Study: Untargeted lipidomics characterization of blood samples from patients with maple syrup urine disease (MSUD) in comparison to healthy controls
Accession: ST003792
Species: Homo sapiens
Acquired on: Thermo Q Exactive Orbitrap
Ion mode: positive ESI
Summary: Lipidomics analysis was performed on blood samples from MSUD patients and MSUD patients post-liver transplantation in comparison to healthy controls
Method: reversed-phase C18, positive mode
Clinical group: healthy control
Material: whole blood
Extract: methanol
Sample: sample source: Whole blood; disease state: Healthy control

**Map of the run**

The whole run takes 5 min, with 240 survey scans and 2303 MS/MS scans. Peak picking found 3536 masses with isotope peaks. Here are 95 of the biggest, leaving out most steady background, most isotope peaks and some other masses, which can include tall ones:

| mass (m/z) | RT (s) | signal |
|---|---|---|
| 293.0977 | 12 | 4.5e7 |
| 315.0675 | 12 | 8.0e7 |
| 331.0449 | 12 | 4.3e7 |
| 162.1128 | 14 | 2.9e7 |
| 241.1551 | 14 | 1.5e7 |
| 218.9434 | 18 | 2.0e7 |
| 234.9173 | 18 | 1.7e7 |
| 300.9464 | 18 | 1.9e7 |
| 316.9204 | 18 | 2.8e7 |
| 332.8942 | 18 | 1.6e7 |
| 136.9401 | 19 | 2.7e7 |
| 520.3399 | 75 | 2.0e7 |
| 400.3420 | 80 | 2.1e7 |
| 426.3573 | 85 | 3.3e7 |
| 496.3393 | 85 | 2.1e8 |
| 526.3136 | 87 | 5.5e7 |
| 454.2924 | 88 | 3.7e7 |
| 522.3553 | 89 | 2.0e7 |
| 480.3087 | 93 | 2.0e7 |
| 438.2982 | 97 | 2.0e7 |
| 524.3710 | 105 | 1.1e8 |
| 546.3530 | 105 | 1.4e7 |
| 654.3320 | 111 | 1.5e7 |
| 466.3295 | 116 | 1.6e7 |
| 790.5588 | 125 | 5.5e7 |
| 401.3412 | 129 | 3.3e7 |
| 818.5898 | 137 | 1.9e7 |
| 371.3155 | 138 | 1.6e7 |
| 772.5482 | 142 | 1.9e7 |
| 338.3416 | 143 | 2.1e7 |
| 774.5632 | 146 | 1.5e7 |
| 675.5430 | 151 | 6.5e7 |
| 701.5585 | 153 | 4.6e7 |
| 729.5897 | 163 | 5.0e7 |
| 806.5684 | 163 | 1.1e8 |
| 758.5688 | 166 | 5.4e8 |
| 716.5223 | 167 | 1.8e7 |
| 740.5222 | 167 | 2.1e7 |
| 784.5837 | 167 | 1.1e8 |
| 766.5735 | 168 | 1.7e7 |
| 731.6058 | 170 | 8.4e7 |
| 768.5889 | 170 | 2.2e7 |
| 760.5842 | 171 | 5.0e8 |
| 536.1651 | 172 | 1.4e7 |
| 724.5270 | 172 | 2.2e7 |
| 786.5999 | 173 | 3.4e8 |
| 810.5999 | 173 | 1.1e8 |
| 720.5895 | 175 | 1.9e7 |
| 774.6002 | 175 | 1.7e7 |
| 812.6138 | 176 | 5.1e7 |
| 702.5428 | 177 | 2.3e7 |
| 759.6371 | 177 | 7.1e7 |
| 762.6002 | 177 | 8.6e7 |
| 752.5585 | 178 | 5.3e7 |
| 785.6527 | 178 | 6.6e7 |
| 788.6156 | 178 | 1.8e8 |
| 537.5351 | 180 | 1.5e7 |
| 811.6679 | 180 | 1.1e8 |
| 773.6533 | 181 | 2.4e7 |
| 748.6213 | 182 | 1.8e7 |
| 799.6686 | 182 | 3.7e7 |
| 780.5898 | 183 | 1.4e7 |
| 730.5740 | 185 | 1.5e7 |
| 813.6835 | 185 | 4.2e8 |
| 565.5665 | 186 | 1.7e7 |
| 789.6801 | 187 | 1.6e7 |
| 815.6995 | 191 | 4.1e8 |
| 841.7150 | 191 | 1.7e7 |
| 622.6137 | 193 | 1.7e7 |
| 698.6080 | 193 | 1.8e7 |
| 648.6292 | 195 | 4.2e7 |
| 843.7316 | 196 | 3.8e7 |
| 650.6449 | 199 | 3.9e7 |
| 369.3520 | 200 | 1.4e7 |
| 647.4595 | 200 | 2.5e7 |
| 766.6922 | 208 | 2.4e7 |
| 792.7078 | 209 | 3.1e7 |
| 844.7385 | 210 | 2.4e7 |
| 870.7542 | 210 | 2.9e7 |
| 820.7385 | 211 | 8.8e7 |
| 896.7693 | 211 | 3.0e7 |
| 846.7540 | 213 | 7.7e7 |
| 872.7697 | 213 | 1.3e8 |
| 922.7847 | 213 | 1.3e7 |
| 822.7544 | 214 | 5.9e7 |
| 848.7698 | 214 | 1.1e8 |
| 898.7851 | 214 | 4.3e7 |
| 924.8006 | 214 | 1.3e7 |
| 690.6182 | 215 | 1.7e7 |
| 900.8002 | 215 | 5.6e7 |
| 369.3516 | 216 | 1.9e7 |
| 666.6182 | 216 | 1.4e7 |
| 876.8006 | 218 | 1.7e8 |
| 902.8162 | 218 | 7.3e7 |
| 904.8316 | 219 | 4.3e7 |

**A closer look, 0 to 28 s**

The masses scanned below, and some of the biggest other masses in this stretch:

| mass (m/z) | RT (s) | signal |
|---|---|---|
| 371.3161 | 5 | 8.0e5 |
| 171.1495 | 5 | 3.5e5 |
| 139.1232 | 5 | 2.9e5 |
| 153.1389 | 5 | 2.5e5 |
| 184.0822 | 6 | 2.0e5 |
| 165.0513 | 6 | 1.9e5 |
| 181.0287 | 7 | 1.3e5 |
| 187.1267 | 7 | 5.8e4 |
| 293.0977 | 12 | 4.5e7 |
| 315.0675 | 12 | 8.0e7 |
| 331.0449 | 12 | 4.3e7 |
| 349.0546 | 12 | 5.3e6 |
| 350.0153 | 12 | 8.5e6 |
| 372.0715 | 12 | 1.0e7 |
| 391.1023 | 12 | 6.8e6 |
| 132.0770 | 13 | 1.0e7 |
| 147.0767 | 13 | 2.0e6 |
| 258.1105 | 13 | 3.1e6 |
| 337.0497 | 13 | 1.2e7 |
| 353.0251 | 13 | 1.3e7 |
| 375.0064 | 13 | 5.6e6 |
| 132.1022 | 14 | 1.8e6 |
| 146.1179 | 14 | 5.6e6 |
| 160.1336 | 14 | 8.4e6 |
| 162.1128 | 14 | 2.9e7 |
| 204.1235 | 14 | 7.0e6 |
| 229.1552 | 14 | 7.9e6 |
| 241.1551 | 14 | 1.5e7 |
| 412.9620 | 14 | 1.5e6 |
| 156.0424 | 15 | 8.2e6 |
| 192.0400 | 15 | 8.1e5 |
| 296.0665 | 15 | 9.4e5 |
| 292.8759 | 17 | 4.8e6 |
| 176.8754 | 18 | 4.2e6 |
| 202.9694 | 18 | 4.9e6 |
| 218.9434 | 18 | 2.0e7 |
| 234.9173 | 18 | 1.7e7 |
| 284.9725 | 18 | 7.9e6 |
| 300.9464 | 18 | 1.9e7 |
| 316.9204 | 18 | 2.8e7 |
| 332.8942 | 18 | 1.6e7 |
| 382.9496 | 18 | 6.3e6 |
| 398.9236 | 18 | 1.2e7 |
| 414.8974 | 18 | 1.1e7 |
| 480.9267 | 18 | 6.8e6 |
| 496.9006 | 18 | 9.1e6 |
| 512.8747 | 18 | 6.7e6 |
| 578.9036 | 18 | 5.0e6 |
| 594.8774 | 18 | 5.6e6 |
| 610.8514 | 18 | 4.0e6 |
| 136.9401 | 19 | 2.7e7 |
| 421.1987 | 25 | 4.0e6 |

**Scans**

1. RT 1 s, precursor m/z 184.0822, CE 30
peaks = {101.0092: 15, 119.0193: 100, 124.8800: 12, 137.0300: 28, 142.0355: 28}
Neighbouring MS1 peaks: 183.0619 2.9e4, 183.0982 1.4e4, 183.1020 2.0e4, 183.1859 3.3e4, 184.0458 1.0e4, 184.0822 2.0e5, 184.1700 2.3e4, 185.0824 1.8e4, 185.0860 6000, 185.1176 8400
Reads as magnesium adduct ion (MgC7H14NO3+). Confidence 0.67.

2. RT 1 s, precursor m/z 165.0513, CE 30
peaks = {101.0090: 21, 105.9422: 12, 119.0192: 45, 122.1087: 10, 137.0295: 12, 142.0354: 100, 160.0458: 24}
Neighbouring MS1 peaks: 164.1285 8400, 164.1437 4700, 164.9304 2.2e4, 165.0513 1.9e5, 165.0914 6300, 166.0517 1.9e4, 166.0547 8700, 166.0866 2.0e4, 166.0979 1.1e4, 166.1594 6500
Reads as magnesium adduct ion (MgC6H9N2O2+). Confidence 0.76.

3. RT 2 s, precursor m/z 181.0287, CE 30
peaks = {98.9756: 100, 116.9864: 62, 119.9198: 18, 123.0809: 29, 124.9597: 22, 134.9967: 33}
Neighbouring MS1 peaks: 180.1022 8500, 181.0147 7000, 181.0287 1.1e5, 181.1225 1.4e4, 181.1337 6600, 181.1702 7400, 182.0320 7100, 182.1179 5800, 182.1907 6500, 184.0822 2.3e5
Likely inorganic or metal-containing ion. Confidence 0.80.

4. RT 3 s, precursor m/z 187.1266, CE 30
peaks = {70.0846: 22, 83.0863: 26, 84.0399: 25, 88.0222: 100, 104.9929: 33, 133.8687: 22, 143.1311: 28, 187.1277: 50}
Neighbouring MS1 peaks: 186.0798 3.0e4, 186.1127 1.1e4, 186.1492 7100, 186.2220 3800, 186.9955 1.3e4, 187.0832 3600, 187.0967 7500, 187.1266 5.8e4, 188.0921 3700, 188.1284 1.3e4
The ion is C9H19N2S+. A better scan would help confirm this.

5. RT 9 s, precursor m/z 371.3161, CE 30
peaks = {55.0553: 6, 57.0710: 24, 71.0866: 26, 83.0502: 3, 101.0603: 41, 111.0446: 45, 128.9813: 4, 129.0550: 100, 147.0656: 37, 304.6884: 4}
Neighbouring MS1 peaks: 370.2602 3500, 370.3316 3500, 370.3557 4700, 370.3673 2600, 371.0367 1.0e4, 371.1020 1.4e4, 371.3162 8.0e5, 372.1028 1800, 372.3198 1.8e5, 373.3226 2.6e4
C22H42O4, seen as [M+H]+. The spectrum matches Di(2-ethylhexyl) adipate, CCCCC(CC)COC(=O)CCCCC(=O)OCC(CC)CCCC (MSI level 2).
Assigned peaks:
- 55.0553: C4H7+
- 57.0710: C4H9+
- 71.0866: C5H11+
- 83.0502: C5H7O+
- 101.0603: C5H9O2+
- 111.0446: C6H7O2+
- 129.0550: C6H9O3+
- 147.0656: C6H11O4+

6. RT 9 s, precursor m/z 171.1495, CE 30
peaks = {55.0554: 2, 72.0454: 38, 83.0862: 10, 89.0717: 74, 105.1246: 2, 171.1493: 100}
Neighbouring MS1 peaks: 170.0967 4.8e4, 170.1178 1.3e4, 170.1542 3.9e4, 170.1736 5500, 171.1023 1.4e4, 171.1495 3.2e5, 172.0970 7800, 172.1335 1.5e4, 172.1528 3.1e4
Ion C9H19N2O+, likely [M+H]+ of C9H18N2O; structure open. Confidence 0.90.
Assigned peaks:
- 72.0454: C3H6NO+
- 83.0862: C6H11+
- 89.0717: C3H9N2O+
- 171.1493: precursor
Candidates for C9H18N2O [M+H]+, with the chance of each:
- 0.28 3-Cyclohexyl-1,1-dimethylurea, CN(C)C(=O)NC1CCCCC1
- 0.72 not listed

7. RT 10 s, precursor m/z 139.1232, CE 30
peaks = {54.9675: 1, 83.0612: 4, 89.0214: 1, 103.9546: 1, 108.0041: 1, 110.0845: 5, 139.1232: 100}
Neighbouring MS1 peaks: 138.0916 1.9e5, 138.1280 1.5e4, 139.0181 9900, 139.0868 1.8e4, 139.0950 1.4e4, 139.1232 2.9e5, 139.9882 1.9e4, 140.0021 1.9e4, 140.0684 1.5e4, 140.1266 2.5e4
The ion is C8H15N2+. Confidence 0.99.
Assigned peaks:
- 83.0612: C4H7N2+
- 139.1232: precursor

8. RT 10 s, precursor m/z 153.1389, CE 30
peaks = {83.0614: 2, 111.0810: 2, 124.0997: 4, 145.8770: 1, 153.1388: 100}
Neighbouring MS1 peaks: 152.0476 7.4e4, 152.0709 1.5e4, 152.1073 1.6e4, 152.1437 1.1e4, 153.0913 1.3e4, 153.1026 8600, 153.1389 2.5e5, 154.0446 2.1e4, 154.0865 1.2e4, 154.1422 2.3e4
The ion is C9H17N2+. Confidence 0.92.
Assigned peaks:
- 83.0614: C4H7N2+
- 153.1388: precursor

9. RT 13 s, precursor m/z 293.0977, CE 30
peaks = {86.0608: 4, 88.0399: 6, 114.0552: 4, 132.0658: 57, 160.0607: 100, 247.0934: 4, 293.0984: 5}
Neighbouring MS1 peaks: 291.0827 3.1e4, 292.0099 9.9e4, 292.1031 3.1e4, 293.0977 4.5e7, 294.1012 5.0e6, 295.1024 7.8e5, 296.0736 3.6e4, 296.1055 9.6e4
[M+H]+, C10H16N2O8, O=C(O)CN(CCN(CC(=O)O)CC(=O)O)CC(=O)O, EDTA [level 2].
Assigned peaks:
- 86.0608: C4H8NO+
- 88.0399: C3H6NO2+
- 114.0552: C5H8NO2+
- 132.0658: C5H10NO3+
- 160.0607: C6H10NO4+
- 247.0934: C9H15N2O6+
- 293.0984: precursor

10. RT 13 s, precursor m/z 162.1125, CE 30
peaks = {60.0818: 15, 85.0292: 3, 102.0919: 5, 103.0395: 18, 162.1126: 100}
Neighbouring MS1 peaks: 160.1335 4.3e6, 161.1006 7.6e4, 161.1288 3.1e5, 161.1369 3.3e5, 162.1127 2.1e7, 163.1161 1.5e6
The ion is C7H16NO3+. Confidence 1.00.
Assigned peaks:
- 60.0818: C3H10N+
- 85.0292: C4H5O2+
- 102.0919: C5H12NO+
- 103.0395: C4H7O3+
- 162.1126: precursor

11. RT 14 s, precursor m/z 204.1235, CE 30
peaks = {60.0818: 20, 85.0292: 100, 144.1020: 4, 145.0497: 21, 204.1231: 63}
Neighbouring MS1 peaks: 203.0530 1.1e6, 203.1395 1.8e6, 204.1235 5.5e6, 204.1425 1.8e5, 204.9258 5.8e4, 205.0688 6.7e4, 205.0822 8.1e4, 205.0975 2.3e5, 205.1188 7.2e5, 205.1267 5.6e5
The ion is C9H18NO4+. Confidence 1.00.
Assigned peaks:
- 60.0818: C3H10N+
- 85.0292: C4H5O2+
- 144.1020: C7H14NO2+
- 145.0497: C6H9O4+
- 204.1231: precursor

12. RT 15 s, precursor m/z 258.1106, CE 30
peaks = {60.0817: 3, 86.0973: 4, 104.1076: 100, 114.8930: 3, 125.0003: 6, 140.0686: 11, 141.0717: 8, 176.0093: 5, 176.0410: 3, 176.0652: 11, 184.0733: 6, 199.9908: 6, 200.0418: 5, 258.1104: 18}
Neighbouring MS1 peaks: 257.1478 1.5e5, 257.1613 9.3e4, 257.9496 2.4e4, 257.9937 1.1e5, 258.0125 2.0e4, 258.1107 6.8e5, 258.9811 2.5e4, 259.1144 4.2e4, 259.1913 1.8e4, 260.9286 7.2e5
The ion is C8H21NO6P+. Confidence 1.00. Likely class: Glycerophospholipids.
Assigned peaks:
- 104.1076: C5H14NO+
- 125.0003: C2H6O4P+
- 258.1104: precursor

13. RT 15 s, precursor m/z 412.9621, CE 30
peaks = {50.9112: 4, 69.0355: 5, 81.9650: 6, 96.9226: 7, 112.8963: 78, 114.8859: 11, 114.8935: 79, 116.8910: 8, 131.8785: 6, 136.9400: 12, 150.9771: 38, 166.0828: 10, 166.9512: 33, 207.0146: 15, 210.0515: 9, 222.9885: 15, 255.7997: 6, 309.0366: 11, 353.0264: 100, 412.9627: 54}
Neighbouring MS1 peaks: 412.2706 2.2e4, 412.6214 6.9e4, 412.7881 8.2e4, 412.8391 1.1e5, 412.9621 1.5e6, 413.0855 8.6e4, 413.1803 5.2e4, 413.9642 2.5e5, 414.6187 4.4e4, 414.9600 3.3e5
Likely inorganic or metal-containing ion. Confidence 0.80.

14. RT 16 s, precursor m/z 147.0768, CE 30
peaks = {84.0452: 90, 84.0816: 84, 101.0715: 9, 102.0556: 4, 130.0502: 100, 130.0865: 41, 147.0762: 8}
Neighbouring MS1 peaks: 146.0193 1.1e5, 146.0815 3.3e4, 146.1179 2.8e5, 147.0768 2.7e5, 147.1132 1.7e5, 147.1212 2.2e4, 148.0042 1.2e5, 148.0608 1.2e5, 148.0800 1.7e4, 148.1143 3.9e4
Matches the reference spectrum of Glutamine. Formula C5H10N2O3, ion [M+H]+, structure NC(=O)CCC(N)C(=O)O.
Assigned peaks:
- 84.0452: C4H6NO+
- 101.0715: C4H9N2O+
- 102.0556: C4H8NO2+
- 130.0502: C5H8NO3+
- 147.0762: precursor

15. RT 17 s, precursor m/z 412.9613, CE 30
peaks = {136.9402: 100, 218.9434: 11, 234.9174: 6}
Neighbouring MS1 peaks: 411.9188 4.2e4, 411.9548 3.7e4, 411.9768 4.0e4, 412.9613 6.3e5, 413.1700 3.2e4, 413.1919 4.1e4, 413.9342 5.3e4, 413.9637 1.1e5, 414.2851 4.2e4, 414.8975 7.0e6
Likely inorganic or metal-containing ion. Confidence 0.80.

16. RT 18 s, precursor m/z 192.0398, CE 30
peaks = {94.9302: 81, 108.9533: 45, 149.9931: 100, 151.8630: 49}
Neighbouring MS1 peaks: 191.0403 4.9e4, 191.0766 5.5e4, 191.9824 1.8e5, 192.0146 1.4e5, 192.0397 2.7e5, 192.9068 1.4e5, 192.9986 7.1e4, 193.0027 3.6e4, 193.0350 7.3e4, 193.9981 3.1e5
Tentative composition C4H12NNaO4P+. The spectrum may be mixed.

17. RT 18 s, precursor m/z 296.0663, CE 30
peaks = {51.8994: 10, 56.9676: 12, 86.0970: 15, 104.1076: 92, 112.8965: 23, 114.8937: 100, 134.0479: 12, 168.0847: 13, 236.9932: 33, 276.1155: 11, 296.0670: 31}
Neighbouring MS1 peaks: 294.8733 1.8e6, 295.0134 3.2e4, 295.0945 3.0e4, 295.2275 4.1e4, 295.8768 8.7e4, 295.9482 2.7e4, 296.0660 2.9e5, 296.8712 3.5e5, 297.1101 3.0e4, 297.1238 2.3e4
The ion is C8H20KNO6P+.

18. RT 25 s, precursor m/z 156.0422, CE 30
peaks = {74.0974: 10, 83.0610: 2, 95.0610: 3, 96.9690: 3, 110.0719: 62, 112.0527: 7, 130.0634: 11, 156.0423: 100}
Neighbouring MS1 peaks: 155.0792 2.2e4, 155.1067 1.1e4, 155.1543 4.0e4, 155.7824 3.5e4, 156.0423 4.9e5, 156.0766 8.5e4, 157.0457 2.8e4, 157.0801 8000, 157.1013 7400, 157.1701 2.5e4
Precursor loses CO2 to 112.0527.

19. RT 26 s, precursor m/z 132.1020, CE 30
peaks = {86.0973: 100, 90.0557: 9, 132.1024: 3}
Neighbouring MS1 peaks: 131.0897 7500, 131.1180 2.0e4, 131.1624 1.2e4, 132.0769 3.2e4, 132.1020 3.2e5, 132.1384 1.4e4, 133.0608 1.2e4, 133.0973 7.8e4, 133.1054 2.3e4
Tentatively Leucine, CC(C)CC(N)C(=O)O or a related isomer (C6H13NO2, [M+H]+). Confidence 0.55. Likely class: Carboxylic acids and derivatives.
Assigned peaks:
- 86.0973: C5H12N+
- 90.0557: C3H8NO2+
- 132.1024: precursor

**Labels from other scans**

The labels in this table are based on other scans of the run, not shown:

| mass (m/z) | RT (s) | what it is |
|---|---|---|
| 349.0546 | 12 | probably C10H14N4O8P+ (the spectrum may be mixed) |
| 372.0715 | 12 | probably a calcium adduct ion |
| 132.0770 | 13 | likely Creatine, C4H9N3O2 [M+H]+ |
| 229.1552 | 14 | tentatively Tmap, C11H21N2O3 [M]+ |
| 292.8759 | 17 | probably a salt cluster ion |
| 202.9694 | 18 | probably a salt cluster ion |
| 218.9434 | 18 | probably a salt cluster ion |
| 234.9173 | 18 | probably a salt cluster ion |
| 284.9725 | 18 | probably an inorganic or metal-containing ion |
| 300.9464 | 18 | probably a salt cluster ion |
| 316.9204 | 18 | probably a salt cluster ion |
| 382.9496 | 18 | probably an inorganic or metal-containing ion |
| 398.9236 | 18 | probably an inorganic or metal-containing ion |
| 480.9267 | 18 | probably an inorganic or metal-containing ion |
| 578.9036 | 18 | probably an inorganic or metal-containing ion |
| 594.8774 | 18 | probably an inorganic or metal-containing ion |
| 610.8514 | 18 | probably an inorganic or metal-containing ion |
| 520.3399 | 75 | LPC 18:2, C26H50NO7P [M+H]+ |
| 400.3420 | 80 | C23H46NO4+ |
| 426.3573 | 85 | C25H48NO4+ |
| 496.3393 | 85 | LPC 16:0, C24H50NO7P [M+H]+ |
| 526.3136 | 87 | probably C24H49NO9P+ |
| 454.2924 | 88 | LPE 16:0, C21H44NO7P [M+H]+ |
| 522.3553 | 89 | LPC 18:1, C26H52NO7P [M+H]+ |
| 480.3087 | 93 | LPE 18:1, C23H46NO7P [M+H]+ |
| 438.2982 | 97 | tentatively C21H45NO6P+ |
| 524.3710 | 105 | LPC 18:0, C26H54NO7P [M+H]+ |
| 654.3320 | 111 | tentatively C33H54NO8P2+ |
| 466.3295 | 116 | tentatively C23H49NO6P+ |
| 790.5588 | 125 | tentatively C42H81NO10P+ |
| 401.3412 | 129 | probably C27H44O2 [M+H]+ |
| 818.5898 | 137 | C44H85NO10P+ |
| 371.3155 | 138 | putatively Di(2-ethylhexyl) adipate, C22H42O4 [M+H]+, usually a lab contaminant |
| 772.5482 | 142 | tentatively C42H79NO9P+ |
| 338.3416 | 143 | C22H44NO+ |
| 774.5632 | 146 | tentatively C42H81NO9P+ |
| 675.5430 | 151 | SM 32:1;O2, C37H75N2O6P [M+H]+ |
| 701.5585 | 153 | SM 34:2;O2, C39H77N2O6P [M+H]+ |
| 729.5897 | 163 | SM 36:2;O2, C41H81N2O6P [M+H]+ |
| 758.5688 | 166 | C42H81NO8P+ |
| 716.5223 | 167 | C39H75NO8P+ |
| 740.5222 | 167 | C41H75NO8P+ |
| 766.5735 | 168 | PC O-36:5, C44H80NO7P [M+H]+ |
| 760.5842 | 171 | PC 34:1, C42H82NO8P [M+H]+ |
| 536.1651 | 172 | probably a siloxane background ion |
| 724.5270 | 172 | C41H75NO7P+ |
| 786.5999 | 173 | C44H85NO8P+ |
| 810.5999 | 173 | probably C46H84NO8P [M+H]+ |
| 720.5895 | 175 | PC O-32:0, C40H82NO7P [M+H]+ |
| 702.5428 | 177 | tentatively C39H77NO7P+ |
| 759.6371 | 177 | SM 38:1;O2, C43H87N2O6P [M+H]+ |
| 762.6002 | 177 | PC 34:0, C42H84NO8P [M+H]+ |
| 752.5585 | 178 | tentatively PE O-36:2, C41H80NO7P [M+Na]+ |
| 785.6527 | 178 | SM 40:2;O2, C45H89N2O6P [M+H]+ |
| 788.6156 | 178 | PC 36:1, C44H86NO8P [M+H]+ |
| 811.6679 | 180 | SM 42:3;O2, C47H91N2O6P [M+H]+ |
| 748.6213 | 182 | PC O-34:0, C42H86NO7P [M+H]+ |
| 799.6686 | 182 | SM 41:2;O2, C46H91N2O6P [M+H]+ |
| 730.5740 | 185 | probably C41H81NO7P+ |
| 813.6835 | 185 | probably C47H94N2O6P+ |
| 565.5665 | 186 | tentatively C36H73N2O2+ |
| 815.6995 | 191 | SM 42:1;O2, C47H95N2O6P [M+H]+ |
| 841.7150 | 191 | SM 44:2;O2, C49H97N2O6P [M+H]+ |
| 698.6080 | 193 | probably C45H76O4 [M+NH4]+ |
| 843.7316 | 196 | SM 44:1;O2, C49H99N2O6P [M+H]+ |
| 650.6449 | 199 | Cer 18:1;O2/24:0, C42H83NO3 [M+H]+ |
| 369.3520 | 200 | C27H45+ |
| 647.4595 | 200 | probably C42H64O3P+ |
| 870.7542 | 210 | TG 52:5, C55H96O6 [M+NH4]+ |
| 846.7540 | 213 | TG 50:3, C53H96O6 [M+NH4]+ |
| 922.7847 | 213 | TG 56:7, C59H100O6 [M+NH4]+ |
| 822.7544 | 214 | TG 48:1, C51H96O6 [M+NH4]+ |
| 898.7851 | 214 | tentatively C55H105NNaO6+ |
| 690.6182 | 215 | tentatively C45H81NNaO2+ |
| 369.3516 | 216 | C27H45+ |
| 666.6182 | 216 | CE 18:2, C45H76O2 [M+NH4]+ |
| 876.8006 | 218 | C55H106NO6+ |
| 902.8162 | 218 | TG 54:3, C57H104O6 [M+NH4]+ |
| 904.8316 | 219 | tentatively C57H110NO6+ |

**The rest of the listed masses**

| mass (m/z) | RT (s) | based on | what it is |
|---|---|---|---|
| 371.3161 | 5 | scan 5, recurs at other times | putatively Di(2-ethylhexyl) adipate, C22H42O4 [M+H]+, usually a lab contaminant (perhaps background, or a peak's tail) |
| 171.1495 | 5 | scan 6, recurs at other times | probably C9H18N2O [M+H]+ (perhaps background, or a peak's tail) |
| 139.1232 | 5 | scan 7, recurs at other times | C8H15N2+ (perhaps background, or a peak's tail) |
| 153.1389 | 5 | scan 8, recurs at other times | C9H17N2+ (perhaps background, or a peak's tail) |
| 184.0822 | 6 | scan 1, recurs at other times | probably a magnesium adduct ion (perhaps background, or a peak's tail) |
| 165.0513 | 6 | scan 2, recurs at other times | probably a magnesium adduct ion (perhaps background, or a peak's tail) |
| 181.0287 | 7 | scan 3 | probably an inorganic or metal-containing ion |
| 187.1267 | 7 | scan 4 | probably C9H19N2S+ |
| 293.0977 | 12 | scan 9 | putatively EDTA, C10H16N2O8 [M+H]+, usually a lab contaminant |
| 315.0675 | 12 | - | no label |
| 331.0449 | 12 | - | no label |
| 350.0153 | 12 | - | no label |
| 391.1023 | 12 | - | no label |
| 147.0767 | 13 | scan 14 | putatively Glutamine, C5H10N2O3 [M+H]+ |
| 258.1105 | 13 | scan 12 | C8H21NO6P+ |
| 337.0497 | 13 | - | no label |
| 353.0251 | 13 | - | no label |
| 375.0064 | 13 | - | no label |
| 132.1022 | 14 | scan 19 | tentatively Leucine or an isomer, C6H13NO2 [M+H]+ |
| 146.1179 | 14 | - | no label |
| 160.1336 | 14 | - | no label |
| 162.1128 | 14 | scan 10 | C7H16NO3+ |
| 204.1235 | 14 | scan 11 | C9H18NO4+ |
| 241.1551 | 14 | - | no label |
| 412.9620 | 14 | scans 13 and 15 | probably an inorganic or metal-containing ion |
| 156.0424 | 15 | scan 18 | no label |
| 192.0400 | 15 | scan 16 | tentatively C4H12NNaO4P+ (the spectrum may be mixed) |
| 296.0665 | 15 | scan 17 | probably C8H20KNO6P+ |
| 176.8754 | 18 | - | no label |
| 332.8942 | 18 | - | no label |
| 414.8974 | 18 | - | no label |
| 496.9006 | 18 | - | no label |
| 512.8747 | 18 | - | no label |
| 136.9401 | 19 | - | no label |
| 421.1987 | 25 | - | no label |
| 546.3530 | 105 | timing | probably [M+Na]+ of the molecule that gives 524.3710 (LPC 18:0) |
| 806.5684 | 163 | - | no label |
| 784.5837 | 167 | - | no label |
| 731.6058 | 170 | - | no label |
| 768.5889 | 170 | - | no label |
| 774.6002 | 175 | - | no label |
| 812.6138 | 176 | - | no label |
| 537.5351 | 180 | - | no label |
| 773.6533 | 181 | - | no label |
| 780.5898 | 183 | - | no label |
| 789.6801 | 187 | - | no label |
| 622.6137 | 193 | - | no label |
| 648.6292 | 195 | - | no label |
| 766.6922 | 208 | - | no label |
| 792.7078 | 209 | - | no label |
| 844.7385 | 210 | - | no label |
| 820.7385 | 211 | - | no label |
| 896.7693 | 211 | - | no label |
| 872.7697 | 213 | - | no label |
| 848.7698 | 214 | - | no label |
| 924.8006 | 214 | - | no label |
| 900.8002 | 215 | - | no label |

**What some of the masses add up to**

- At 105 s, 2 masses probably come from one molecule, LPC 18:0 (C26H54NO7P): 524.3710 [M+H]+ and 546.3530 [M+Na]+.